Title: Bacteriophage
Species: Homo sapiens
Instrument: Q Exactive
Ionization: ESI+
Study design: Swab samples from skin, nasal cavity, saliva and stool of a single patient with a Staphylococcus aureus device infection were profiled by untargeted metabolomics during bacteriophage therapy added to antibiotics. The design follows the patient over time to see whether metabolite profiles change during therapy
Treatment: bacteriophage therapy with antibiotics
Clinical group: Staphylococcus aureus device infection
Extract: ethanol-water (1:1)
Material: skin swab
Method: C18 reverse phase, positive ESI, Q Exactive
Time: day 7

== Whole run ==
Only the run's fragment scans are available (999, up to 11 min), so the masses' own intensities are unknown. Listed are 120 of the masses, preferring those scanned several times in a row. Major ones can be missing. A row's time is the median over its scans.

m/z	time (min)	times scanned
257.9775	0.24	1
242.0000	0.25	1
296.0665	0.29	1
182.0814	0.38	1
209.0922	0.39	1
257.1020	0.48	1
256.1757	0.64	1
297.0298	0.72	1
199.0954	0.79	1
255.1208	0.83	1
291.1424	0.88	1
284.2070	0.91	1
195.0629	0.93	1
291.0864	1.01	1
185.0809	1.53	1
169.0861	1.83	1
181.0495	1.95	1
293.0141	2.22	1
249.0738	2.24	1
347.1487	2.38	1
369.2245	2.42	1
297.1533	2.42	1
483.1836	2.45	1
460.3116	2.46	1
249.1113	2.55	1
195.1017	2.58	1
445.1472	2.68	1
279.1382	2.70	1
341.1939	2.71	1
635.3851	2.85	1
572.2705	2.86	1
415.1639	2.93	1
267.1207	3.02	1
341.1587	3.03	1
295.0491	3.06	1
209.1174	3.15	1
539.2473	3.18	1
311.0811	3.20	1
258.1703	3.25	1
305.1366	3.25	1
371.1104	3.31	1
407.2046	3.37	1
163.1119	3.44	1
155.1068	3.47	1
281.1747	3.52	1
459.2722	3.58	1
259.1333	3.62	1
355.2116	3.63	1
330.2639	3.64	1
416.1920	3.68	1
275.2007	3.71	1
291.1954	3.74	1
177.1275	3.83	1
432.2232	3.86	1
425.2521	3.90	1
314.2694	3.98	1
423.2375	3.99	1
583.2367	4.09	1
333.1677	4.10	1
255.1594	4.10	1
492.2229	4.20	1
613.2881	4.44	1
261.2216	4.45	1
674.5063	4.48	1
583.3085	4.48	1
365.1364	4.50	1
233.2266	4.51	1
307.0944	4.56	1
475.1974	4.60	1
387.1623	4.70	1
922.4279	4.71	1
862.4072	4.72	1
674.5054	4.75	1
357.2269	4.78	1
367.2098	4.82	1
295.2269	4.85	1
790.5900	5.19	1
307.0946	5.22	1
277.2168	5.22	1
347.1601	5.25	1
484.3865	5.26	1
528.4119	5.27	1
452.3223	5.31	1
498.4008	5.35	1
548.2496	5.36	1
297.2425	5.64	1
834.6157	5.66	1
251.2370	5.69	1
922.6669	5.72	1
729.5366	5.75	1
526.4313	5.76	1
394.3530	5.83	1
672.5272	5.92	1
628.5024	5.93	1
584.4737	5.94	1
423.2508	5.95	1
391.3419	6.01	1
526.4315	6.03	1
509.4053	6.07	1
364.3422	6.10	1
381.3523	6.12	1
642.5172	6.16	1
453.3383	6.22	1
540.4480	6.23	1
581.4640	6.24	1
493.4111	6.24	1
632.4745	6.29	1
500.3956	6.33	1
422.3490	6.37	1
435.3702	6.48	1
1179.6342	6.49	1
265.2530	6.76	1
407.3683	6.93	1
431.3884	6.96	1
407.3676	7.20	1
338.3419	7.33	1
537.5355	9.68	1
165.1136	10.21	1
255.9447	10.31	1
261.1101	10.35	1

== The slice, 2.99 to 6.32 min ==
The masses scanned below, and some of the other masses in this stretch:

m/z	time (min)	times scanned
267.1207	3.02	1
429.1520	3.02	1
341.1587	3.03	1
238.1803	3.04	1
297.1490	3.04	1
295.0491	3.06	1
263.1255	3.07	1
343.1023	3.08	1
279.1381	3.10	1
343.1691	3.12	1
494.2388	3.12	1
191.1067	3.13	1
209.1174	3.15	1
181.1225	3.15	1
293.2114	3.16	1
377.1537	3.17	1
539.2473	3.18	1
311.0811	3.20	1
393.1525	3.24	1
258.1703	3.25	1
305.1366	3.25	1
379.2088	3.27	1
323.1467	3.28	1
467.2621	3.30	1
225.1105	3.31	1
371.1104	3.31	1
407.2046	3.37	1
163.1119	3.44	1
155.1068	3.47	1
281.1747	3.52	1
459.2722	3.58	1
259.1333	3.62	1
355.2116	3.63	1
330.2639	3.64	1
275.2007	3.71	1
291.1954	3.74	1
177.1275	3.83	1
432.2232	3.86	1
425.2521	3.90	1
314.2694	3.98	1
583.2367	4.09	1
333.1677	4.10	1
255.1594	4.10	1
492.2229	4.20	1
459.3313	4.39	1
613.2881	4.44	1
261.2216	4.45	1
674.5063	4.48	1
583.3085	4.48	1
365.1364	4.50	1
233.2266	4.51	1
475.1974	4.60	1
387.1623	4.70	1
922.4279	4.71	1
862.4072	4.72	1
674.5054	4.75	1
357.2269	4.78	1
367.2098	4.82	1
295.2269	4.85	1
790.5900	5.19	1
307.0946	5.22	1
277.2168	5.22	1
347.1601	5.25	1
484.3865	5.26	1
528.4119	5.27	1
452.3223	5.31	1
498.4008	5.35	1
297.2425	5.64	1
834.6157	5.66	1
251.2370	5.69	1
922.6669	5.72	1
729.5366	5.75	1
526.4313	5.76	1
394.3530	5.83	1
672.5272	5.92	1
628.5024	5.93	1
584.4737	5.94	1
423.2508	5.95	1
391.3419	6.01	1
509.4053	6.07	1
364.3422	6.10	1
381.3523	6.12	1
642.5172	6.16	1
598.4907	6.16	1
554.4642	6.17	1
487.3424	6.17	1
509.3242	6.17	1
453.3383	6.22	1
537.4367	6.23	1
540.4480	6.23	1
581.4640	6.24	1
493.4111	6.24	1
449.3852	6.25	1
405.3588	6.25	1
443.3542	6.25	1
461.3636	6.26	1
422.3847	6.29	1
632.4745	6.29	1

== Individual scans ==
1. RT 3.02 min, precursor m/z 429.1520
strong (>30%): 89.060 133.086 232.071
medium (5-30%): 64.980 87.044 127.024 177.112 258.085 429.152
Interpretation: Likely formula C21H26O8 ([M+Na]+, ion C21H26NaO8+). Estimated probability 0.94.
Peaks: 87.044 C4H7O2+; 89.060 C4H9O2+; 133.086 C6H13O3+; 177.112 C8H17O4+; 232.071 C11H13NaO4+•; 429.152 precursor
Candidates for C21H26O8 [M+Na]+, with the chance of each: COc1cc(C(O)C(CO)Oc2c(OC)cc(C=CCO)cc2OC)ccc1O: 0.45; COc1cc(C(O)C(C)Oc2c(OC)cc(C=CCO)cc2OC)cc(O)c1O (in silico): 0.03; not listed: 0.52

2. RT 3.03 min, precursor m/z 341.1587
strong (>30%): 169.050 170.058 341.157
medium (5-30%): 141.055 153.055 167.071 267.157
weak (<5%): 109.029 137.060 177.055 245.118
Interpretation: Fragments with one fitting formula: 169.050 C8H9O4+, 167.071 C9H11O3+, 153.055 C8H9O3+, 141.055 C7H9O3+. Tentative formulas, best first: C17H25O7+, score 0.22.

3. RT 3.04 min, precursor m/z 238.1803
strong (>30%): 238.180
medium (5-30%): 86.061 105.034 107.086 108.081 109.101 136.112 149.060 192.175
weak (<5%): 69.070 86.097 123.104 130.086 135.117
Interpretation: Tentative composition C14H24NO2+. Estimated probability 0.89.
Peaks: 69.070 C5H9+; 86.061 C4H8NO+; 86.097 C5H12N+; 105.034 C7H5O+; 107.086 C8H11+; 108.081 C7H10N+; 109.101 C8H13+; 130.086 C6H12NO2+; 135.117 C10H15+; 136.112 C9H14N+; 192.175 C13H22N+; 238.180 precursor

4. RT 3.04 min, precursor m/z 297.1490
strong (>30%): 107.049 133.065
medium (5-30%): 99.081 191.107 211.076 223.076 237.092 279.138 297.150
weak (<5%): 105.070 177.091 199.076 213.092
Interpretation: Ion formula C19H21O3+; adduct and structure open. Estimated probability 1.00.
Peaks: 99.081 C6H11O+; 105.070 C8H9+; 107.049 C7H7O+; 133.065 C9H9O+; 177.091 C11H13O2+; 191.107 C12H15O2+; 199.076 C13H11O2+; 211.076 C14H11O2+; 223.076 C15H11O2+; 237.092 C16H13O2+; 279.138 C19H19O2+; 297.150 precursor

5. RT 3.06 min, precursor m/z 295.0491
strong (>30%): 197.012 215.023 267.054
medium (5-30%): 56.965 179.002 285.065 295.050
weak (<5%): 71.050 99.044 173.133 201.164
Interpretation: Reads as metal adduct ion. This scan alone may not settle the call. Estimated probability 0.82.

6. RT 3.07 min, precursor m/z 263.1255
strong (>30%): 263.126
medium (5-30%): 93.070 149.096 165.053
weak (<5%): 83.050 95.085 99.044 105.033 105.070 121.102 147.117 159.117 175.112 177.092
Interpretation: Tentative composition C13H20NaO4+. Estimated probability 0.61.
Peaks: 83.050 C5H7O+; 93.070 C7H9+; 95.085 C7H11+; 99.044 C5H7O2+; 105.033 C7H5O+; 105.070 C8H9+; 121.102 C9H13+; 147.117 C11H15+; 149.096 C10H13O+; 159.117 C12H15+; 165.053 C7H10NaO3+; 175.112 C12H15O+; 177.092 C11H13O2+; 263.126 precursor

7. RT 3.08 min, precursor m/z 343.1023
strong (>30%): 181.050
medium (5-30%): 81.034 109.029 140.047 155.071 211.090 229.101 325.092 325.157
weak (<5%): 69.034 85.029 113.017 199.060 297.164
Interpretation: [M+H-H2O]+ of C15H20O10; a weak lead is COc1cc(C(=O)OCC2OC(O)C(O)C(O)C2O)cc(OC)c1O or something close to it. Estimated probability 0.62.
Peaks: 81.034 C5H5O+; 85.029 C4H5O2+; 109.029 C6H5O2+; 155.071 C8H11O3+; 181.050 C9H9O4+; 325.092 C15H17O8+

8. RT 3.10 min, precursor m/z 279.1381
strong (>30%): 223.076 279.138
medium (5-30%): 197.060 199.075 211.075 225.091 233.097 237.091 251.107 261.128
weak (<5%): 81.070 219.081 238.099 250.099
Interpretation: Ion formula C19H19O2+; adduct and structure open. Estimated probability 1.00.
Peaks: 81.070 C6H9+; 197.060 C13H9O2+; 199.075 C13H11O2+; 211.075 C14H11O2+; 219.081 C16H11O+; 223.076 C15H11O2+; 225.091 C15H13O2+; 233.097 C17H13O+; 237.091 C16H13O2+; 238.099 C16H14O2+•; 250.099 C17H14O2+•; 251.107 C17H15O2+; 261.128 C19H17O+; 279.138 precursor

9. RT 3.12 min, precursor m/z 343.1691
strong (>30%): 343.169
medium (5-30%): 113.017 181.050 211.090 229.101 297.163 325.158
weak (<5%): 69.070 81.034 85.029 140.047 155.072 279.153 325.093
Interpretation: Tentative composition C16H27N2O4S+. Estimated probability 0.61.
Peaks: 69.070 C5H9+; 81.034 C5H5O+; 85.029 C4H5O2+; 113.017 C4H5N2S+; 181.050 C9H9O4+; 211.090 C10H15N2OS+; 229.101 C10H17N2O2S+; 279.153 C15H23N2OS+; 297.163 C15H25N2O2S+; 325.158 C16H25N2O3S+; 343.169 precursor

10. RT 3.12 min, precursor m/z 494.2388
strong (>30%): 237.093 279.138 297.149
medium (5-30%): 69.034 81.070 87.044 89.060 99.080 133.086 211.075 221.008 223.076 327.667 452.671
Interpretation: [M+NH4]+ of C25H32O9; a weak lead is OCC1OC(OC2CCc3ccc(O)c(c3)-c3cc(ccc3O)CCC(O)C2)C(O)C(O)C1O or something close to it. Estimated probability 0.51.
Peaks: 69.034 C4H5O+; 81.070 C6H9+; 87.044 C4H7O2+; 89.060 C4H9O2+; 99.080 C6H11O+; 133.086 C6H13O3+; 211.075 C14H11O2+; 223.076 C15H11O2+; 297.149 C19H21O3+
Candidates for C25H32O9 [M+NH4]+, with the chance of each: OCC1OC(OC2CCc3ccc(O)c(c3)-c3cc(ccc3O)CCC(O)C2)C(O)C(O)C1O: 0.25; not listed: 0.75

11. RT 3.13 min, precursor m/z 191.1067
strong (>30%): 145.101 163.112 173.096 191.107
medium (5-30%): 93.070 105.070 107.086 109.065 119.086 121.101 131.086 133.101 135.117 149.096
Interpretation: Ion formula C12H15O2+; adduct and structure open. Estimated probability 1.00.
Peaks: 93.070 C7H9+; 105.070 C8H9+; 107.086 C8H11+; 109.065 C7H9O+; 119.086 C9H11+; 121.101 C9H13+; 131.086 C10H11+; 133.101 C10H13+; 135.117 C10H15+; 145.101 C11H13+; 149.096 C10H13O+; 163.112 C11H15O+; 173.096 C12H13O+; 191.107 precursor

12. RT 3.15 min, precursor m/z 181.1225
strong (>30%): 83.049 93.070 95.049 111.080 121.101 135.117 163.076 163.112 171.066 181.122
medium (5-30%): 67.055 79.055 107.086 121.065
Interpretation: Ion formula C11H17O2+; adduct and structure open. Estimated probability 1.00.
Peaks: 67.055 C5H7+; 79.055 C6H7+; 83.049 C5H7O+; 93.070 C7H9+; 95.049 C6H7O+; 107.086 C8H11+; 111.080 C7H11O+; 121.065 C8H9O+; 121.101 C9H13+; 135.117 C10H15+; 163.112 C11H15O+; 181.122 precursor

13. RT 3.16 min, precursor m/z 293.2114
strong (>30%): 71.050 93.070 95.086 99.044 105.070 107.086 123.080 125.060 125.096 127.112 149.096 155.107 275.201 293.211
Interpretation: Ion formula C18H29O3+; adduct and structure open. Estimated probability 1.00. Likely class: Fatty Acyls.
Peaks: 71.050 C4H7O+; 93.070 C7H9+; 95.086 C7H11+; 99.044 C5H7O2+; 105.070 C8H9+; 107.086 C8H11+; 123.080 C8H11O+; 125.060 C7H9O2+; 125.096 C8H13O+; 127.112 C8H15O+; 149.096 C10H13O+; 155.107 C9H15O2+; 275.201 C18H27O2+; 293.211 precursor

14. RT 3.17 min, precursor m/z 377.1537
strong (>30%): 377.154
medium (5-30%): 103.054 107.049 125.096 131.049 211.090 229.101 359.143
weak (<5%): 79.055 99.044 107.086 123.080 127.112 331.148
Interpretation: Mass differences fit H2O to 359.143, CH2O2 to 331.148. Fragments with one fitting formula: 127.112 C8H15O+, 125.096 C8H13O+, 123.080 C8H11O+, 107.086 C8H11+, 107.049 C7H7O+, 103.054 C8H7+, 99.044 C5H7O2+, 79.055 C6H7+. Tentative formulas, best first: C19H25N2O4S+, score 0.46.

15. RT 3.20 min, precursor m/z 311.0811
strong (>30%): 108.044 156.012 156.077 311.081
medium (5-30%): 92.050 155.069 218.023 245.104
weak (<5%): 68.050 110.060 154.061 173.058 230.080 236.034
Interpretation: Sulfadimethoxine, C12H14N4O4S, [M+H]+, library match (level 2). SMILES COc1cc(NS(=O)(=O)c2ccc(N)cc2)nc(OC)n1 Could also be Sulfadoxine (COc1ncnc(NS(=O)(=O)c2ccc(N)cc2)c1OC). Class: Benzenoids / Benzene and substituted derivatives.
Peaks: 92.050 C6H6N+; 108.044 C6H6NO+; 110.060 C6H8NO+; 154.061 C6H8N3O2+; 156.012 C6H6NO2S+; 156.077 C6H10N3O2+; 218.023 C6H8N3O4S+; 245.104 C12H13N4O2+; 311.081 precursor

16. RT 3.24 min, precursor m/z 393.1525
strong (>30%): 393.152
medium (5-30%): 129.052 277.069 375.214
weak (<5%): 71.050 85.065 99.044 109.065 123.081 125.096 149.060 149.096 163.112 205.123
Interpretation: Likely formula C18H26O8 ([M+Na]+, ion C18H26NaO8+). Estimated probability 0.91. Likely class: Benzene and substituted derivatives.
Peaks: 71.050 C4H7O+; 85.065 C5H9O+; 99.044 C5H7O2+; 109.065 C7H9O+; 123.081 C8H11O+; 125.096 C8H13O+; 129.052 C4H10NaO3+; 149.060 C9H9O2+; 149.096 C10H13O+; 163.112 C11H15O+; 205.123 C13H17O2+; 277.069 C12H14NaO6+; 393.152 precursor
Candidates for C18H26O8 [M+Na]+, with the chance of each: CCOCCOCCOC(=O)c1ccccc1C(=O)OCCOCCO (in silico): 0.18; not listed: 0.82

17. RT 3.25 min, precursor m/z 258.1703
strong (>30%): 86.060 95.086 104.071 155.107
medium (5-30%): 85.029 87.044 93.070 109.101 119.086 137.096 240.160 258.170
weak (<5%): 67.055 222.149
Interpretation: Likely formula C13H23NO4 ([M+H]+, ion C13H24NO4+). Estimated probability 0.89.
Peaks: 67.055 C5H7+; 85.029 C4H5O2+; 86.060 C4H8NO+; 87.044 C4H7O2+; 93.070 C7H9+; 95.086 C7H11+; 104.071 C4H10NO2+; 109.101 C8H13+; 119.086 C9H11+; 137.096 C9H13O+; 155.107 C9H15O2+; 222.149 C13H20NO2+; 240.160 C13H22NO3+; 258.170 precursor

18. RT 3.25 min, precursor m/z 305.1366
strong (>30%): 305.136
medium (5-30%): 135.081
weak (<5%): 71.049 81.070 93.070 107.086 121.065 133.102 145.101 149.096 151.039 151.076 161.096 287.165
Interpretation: Likely formula C15H22O5 ([M+Na]+, ion C15H22NaO5+). Estimated probability 0.94.
Peaks: 71.049 C4H7O+; 81.070 C6H9+; 93.070 C7H9+; 107.086 C8H11+; 121.065 C8H9O+; 133.102 C10H13+; 135.081 C9H11O+; 145.101 C11H13+; 149.096 C10H13O+; 151.039 C8H7O3+; 151.076 C9H11O2+; 161.096 C11H13O+; 305.136 precursor
Candidates for C15H22O5 [M+Na]+, with the chance of each: artemisinin, CC1CCC2C(C)C(=O)OC3OC4(C)CCC1C32OO4: 0.08; Scirpentriol, CC1=CC2OC3C(O)C(O)C(C)(C2(CO)CC1)C31CO1: 0.03; CC(C=CC1(O)C2(C)COC1(C)CC(O)C2)=CC(=O)O: 0.03; not listed: 0.86

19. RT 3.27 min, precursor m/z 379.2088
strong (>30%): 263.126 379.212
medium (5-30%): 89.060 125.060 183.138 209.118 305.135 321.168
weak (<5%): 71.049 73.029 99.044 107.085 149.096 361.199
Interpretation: Fragments with one fitting formula: 149.096 C10H13O+, 125.060 C7H9O2+, 107.085 C8H11+, 99.044 C5H7O2+, 89.060 C4H9O2+, 73.029 C3H5O2+, 71.049 C4H7O+.

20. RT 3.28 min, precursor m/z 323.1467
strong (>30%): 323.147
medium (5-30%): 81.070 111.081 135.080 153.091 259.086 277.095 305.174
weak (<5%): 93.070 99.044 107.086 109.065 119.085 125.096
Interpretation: Ion formula C15H24NaO6+; adduct and structure open. This ion alone may not settle the call. Estimated probability 0.96.
Peaks: 81.070 C6H9+; 93.070 C7H9+; 99.044 C5H7O2+; 107.086 C8H11+; 109.065 C7H9O+; 111.081 C7H11O+; 119.085 C9H11+; 125.096 C8H13O+; 135.080 C9H11O+; 153.091 C9H13O2+; 323.147 precursor

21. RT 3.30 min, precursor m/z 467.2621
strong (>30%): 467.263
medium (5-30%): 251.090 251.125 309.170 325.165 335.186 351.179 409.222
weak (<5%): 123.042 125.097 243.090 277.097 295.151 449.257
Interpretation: Likely formula C23H40O8 ([M+Na]+, ion C23H40NaO8+). Estimated probability 0.86.
Peaks: 123.042 C5H8NaO2+; 125.097 C8H13O+; 251.090 C11H16NaO5+; 251.125 C12H20NaO4+; 309.170 C17H25O5+; 325.165 C17H25O6+; 351.179 C17H28NaO6+; 467.263 precursor

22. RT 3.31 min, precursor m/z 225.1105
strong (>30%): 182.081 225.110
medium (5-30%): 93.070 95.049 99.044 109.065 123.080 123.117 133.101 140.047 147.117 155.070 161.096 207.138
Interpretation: Tentative composition C10H18NaO4+.

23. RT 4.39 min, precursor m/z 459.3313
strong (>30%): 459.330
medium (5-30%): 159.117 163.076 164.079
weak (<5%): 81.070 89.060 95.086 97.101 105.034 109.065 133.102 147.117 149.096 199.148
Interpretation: Fragments with one fitting formula: 159.117 C12H15+, 149.096 C10H13O+, 147.117 C11H15+, 133.102 C10H13+, 109.065 C7H9O+, 97.101 C7H13+, 95.086 C7H11+, 89.060 C4H9O2+, 81.070 C6H9+. Possible markers: 89.060 (polyethylene glycol unit).

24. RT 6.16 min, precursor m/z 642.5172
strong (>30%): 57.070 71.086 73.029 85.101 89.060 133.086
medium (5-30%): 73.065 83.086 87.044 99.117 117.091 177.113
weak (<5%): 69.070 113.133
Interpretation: Likely formula C33H68O10 ([M+NH4]+, ion C33H72NO10+). Estimated probability 0.98. Likely class: Organooxygen compounds.
Peaks: 57.070 C4H9+; 69.070 C5H9+; 71.086 C5H11+; 73.029 C3H5O2+; 73.065 C4H9O+; 83.086 C6H11+; 85.101 C6H13+; 87.044 C4H7O2+; 89.060 C4H9O2+; 99.117 C7H15+; 117.091 C6H13O2+; 133.086 C6H13O3+; 177.113 C8H17O4+

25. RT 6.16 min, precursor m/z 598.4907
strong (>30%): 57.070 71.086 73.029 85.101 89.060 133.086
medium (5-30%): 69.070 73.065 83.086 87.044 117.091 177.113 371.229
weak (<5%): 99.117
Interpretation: [M+NH4]+ of C31H64O9; a weak lead is CCCCCCCCCCCCCCCOCCOCCOCCOCCOCCOCCOCCOCCO or something close to it. Estimated probability 0.65. Likely class: Organooxygen compounds.
Peaks: 57.070 C4H9+; 69.070 C5H9+; 71.086 C5H11+; 73.029 C3H5O2+; 73.065 C4H9O+; 83.086 C6H11+; 85.101 C6H13+; 87.044 C4H7O2+; 99.117 C7H15+; 117.091 C6H13O2+; 371.229 C16H35O9+

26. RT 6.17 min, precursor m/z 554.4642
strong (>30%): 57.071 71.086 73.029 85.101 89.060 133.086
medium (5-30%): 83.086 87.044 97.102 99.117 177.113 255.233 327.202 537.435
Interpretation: [M+NH4]+ of C29H60O8; a weak lead is CCCCCCCCCCCCCCCOCCOCCOCCOCCOCCOCCOCCO or something close to it. Estimated probability 0.64. Likely class: Organooxygen compounds.
Peaks: 57.071 C4H9+; 71.086 C5H11+; 73.029 C3H5O2+; 83.086 C6H11+; 85.101 C6H13+; 87.044 C4H7O2+; 97.102 C7H13+; 99.117 C7H15+; 255.233 C16H31O2+; 327.202 C14H31O8+; 537.435 C29H61O8+

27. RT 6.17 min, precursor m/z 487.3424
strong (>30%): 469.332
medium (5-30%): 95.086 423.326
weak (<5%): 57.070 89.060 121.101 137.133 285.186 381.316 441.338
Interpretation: Ion formula C30H47O5+; adduct and structure open. Estimated probability 1.00.
Peaks: 95.086 C7H11+; 137.133 C10H17+; 285.186 C19H25O2+; 423.326 C29H43O2+; 441.338 C29H45O3+; 469.332 C30H45O4+

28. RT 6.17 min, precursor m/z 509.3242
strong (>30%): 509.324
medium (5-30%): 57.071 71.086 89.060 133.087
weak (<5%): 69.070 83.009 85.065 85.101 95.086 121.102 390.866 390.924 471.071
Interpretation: Likely formula C30H46O5 ([M+Na]+, ion C30H46NaO5+). This ion alone may not settle the call. Estimated probability 0.90.
Peaks: 57.071 C4H9+; 69.070 C5H9+; 71.086 C5H11+; 85.065 C5H9O+; 85.101 C6H13+; 95.086 C7H11+; 121.102 C9H13+; 509.324 precursor

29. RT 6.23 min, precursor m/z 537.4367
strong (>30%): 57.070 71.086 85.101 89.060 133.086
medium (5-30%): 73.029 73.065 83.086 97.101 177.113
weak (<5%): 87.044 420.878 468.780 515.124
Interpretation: Comes out with scan 26, and together they fit one molecule, C29H60O8, as [M+NH4]+ there and [M+H]+ here. So this ion is probably C29H61O8+.
Peaks: 57.070 C4H9+; 71.086 C5H11+; 73.029 C3H5O2+; 73.065 C4H9O+; 83.086 C6H11+; 85.101 C6H13+; 87.044 C4H7O2+; 97.101 C7H13+
Candidates for C29H60O8 [M+H]+, with the chance of each: CCCCCCCCCCCCCCCOCCOCCOCCOCCOCCOCCOCCO: 0.47; CC(C)CCCC(C)CCCC(C)CCOCCOCCOCCOCCOCCOCCOCCO: 0.04; not listed: 0.49

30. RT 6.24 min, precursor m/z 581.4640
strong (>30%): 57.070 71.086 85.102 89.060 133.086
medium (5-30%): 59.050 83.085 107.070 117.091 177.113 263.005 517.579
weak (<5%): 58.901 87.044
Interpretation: Comes out with scan 25, and together they fit one molecule, C31H64O9, as [M+NH4]+ there and [M+H]+ here. The ion is then C31H65O9+.
Peaks: 57.070 C4H9+; 59.050 C3H7O+; 71.086 C5H11+; 83.085 C6H11+; 85.102 C6H13+; 87.044 C4H7O2+; 107.070 C4H11O3+; 117.091 C6H13O2+

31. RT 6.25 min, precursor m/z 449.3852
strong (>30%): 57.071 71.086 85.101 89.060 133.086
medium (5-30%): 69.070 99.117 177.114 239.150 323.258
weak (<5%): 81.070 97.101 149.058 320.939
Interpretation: [M+H]+ of C25H52O6; a weak lead is CCCCCCCCCCCCCCCOCCOCCOCCOCCOCCO or something close to it. Estimated probability 0.62. Likely class: Organooxygen compounds.
Peaks: 57.071 C4H9+; 69.070 C5H9+; 71.086 C5H11+; 81.070 C6H9+; 85.101 C6H13+; 97.101 C7H13+; 99.117 C7H15+; 239.150 C10H23O6+

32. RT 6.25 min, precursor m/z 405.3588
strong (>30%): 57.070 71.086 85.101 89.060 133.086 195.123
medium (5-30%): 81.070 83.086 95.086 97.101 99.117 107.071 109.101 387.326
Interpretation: Likely formula C23H48O5 ([M+H]+, ion C23H49O5+). Estimated probability 0.97. Likely class: Organooxygen compounds.
Peaks: 57.070 C4H9+; 71.086 C5H11+; 81.070 C6H9+; 83.086 C6H11+; 85.101 C6H13+; 95.086 C7H11+; 97.101 C7H13+; 99.117 C7H15+; 107.071 C4H11O3+; 109.101 C8H13+; 195.123 C8H19O5+

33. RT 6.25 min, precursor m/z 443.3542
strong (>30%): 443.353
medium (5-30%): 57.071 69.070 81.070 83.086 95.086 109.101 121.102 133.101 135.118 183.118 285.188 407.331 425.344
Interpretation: Level 3: related to the [M+H-H2O]+ ion of cholestan-6-oxo-3,5-diol (LMST01010126), CC(C)CCCC(C)C1CCC2C3CC(=O)C4(O)CC(O)CCC4(C)C3CCC12C, with +C2H2O (+42.0106 Da). That gives C29H47O3+. Treat the relationship as a lead only.
Peaks: 57.071 C4H9+; 69.070 C5H9+; 81.070 C6H9+; 83.086 C6H11+; 95.086 C7H11+; 109.101 C8H13+; 121.102 C9H13+; 133.101 C10H13+; 135.118 C10H15+; 407.331 C29H43O+; 443.353 precursor

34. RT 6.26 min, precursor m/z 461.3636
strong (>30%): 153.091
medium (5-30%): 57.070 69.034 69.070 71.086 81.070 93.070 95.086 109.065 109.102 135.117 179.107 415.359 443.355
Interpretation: Ion formula C29H49O4+; adduct and structure open. Estimated probability 0.99.
Peaks: 57.070 C4H9+; 69.034 C4H5O+; 69.070 C5H9+; 71.086 C5H11+; 81.070 C6H9+; 93.070 C7H9+; 95.086 C7H11+; 109.065 C7H9O+; 109.102 C8H13+; 135.117 C10H15+; 153.091 C9H13O2+; 179.107 C11H15O2+

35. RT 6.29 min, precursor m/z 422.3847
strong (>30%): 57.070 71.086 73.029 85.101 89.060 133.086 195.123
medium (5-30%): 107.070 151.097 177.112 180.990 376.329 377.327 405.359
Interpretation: Elutes with scan 32, and together they fit one molecule, C23H48O5, as [M+H]+ there and [M+NH4]+ here. [M+NH4]+ of C23H48O5; a weak lead is 2-[2-[2-(2-pentadecoxyethoxy)ethoxy]ethoxy]ethanol, CCCCCCCCCCCCCCCOCCOCCOCCOCCO or something close to it. Estimated probability 0.69. Likely class: Organooxygen compounds.
Peaks: 57.070 C4H9+; 71.086 C5H11+; 73.029 C3H5O2+; 85.101 C6H13+; 107.070 C4H11O3+; 151.097 C6H15O4+; 195.123 C8H19O5+; 377.327 C21H45O5+; 405.359 C23H49O5+

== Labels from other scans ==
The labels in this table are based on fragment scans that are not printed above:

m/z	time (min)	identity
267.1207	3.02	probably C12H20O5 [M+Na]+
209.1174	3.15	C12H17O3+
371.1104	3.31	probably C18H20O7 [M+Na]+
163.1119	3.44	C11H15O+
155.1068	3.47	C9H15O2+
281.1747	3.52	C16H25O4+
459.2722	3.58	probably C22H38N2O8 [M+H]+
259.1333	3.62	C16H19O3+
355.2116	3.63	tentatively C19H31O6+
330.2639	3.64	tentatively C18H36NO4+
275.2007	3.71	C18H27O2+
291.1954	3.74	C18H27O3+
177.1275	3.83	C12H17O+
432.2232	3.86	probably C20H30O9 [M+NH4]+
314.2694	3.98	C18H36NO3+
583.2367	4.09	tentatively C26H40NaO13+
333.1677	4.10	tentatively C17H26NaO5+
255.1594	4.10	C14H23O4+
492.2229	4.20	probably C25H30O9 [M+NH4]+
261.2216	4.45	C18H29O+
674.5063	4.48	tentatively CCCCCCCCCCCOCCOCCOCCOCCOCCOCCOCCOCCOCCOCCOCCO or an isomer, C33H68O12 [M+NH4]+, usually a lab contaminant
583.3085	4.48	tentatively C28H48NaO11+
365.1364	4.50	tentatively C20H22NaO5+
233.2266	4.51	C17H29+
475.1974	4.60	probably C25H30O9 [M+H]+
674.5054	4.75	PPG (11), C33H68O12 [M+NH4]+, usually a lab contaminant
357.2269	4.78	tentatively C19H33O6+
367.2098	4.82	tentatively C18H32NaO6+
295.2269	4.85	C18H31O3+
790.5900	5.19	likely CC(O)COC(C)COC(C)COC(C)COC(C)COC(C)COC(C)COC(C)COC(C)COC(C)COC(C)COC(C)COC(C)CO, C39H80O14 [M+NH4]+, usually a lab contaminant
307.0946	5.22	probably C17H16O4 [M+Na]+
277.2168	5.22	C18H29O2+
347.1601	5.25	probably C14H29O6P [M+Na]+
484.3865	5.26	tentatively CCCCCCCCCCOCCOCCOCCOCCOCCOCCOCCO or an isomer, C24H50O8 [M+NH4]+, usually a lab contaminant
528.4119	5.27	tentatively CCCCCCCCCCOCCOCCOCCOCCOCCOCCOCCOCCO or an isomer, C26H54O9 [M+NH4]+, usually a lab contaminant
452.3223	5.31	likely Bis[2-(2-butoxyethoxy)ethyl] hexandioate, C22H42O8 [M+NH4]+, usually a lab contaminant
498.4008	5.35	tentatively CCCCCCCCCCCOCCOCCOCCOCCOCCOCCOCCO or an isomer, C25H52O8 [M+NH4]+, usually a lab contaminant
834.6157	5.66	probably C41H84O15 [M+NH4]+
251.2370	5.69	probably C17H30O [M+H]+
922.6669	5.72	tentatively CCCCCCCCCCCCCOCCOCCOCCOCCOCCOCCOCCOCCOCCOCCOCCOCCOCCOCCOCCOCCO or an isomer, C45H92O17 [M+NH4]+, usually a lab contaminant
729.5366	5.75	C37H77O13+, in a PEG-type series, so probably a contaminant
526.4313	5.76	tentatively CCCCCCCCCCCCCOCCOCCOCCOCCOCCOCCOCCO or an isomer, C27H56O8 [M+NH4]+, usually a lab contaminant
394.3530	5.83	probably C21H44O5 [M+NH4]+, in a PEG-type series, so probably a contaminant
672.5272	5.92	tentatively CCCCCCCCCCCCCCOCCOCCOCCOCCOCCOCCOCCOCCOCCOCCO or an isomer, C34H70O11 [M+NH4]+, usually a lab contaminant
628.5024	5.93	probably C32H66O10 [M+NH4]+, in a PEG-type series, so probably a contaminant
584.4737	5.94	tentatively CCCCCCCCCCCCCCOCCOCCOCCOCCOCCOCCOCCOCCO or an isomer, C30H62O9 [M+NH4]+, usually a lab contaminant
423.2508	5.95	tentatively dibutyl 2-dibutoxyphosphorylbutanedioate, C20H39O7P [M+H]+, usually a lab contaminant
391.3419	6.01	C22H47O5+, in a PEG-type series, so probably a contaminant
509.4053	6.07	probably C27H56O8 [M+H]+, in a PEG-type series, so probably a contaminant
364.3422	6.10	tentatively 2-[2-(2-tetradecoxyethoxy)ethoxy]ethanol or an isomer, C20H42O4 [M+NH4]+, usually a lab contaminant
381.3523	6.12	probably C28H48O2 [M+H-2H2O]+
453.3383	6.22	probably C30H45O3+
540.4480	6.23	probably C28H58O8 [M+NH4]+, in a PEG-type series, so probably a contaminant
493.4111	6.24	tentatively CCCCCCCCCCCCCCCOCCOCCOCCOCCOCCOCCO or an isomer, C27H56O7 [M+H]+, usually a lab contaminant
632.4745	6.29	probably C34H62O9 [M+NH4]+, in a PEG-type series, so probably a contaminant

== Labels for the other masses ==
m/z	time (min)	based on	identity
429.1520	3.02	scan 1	probably C21H26O8 [M+Na]+
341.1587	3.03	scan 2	no label
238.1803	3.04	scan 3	tentatively C14H24NO2+
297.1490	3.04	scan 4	C19H21O3+
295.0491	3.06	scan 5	probably a metal adduct ion
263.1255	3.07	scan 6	tentatively C13H20NaO4+
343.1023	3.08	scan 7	tentatively COc1cc(C(=O)OCC2OC(O)C(O)C(O)C2O)cc(OC)c1O or an isomer, C15H20O10 [M+H-H2O]+
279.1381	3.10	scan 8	C19H19O2+
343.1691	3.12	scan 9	tentatively C16H27N2O4S+
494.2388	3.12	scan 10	tentatively OCC1OC(OC2CCc3ccc(O)c(c3)-c3cc(ccc3O)CCC(O)C2)C(O)C(O)C1O or an isomer, C25H32O9 [M+NH4]+
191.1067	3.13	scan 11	C12H15O2+
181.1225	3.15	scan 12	C11H17O2+
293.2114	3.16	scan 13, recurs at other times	C18H29O3+ (perhaps background, or a peak's tail)
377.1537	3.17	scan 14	no label
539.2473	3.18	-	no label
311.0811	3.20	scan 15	putatively Sulfadimethoxine or an isomer, C12H14N4O4S [M+H]+, often an added standard
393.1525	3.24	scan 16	probably C18H26O8 [M+Na]+
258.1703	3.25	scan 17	probably C13H23NO4 [M+H]+
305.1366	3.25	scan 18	probably C15H22O5 [M+Na]+
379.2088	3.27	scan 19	no label
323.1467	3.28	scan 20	probably C15H24NaO6+
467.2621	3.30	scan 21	probably C23H40O8 [M+Na]+
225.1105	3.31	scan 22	tentatively C10H18NaO4+
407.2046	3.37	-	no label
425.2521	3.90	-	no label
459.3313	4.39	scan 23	no label
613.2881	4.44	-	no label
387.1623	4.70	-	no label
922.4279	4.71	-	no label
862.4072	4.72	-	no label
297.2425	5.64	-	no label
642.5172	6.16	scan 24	probably C33H68O10 [M+NH4]+, in a PEG-type series, so probably a contaminant
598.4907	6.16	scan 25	tentatively CCCCCCCCCCCCCCCOCCOCCOCCOCCOCCOCCOCCOCCO or an isomer, C31H64O9 [M+NH4]+, usually a lab contaminant
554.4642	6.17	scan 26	tentatively CCCCCCCCCCCCCCCOCCOCCOCCOCCOCCOCCOCCO or an isomer, C29H60O8 [M+NH4]+, usually a lab contaminant
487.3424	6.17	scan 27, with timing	C30H47O5+, though it may just be [M+K]+ of the molecule that gives 449.3852 (tentatively CCCCCCCCCCCCCCCOCCOCCOCCOCCOCCO or an isomer), usually a lab contaminant
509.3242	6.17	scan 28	probably C30H46O5 [M+Na]+
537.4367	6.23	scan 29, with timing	probably [M+H]+ of the molecule that gives 554.4642 (tentatively CCCCCCCCCCCCCCCOCCOCCOCCOCCOCCOCCOCCO or an isomer), usually a lab contaminant
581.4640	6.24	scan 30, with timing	probably [M+H]+ of the molecule that gives 598.4907 (tentatively CCCCCCCCCCCCCCCOCCOCCOCCOCCOCCOCCOCCOCCO or an isomer), usually a lab contaminant
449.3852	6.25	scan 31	tentatively CCCCCCCCCCCCCCCOCCOCCOCCOCCOCCO or an isomer, C25H52O6 [M+H]+, usually a lab contaminant
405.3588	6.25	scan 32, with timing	probably [M+H]+ of the molecule that gives 422.3847 (C23H48O5), usually a lab contaminant
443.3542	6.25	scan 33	C29H47O3+
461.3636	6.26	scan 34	C29H49O4+
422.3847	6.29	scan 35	tentatively 2-[2-[2-(2-pentadecoxyethoxy)ethoxy]ethoxy]ethanol or an isomer, C23H48O5 [M+NH4]+, usually a lab contaminant

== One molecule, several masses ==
- At 6.16 min, 2 masses probably come from one molecule, tentatively CCCCCCCCCCCCCCCOCCOCCOCCOCCOCCOCCOCCOCCO or an isomer (C31H64O9), usually a lab contaminant: 598.4907 [M+NH4]+ and 581.4640 [M+H]+.
- At 6.17 min, 2 masses probably come from one molecule, tentatively CCCCCCCCCCCCCCCOCCOCCOCCOCCOCCOCCOCCO or an isomer (C29H60O8), usually a lab contaminant: 554.4642 [M+NH4]+ and 537.4367 [M+H]+.
- At 6.29 min, 2 masses probably come from one molecule, tentatively 2-[2-[2-(2-pentadecoxyethoxy)ethoxy]ethoxy]ethanol or an isomer (C23H48O5), usually a lab contaminant: 422.3847 [M+NH4]+ and 405.3588 [M+H]+.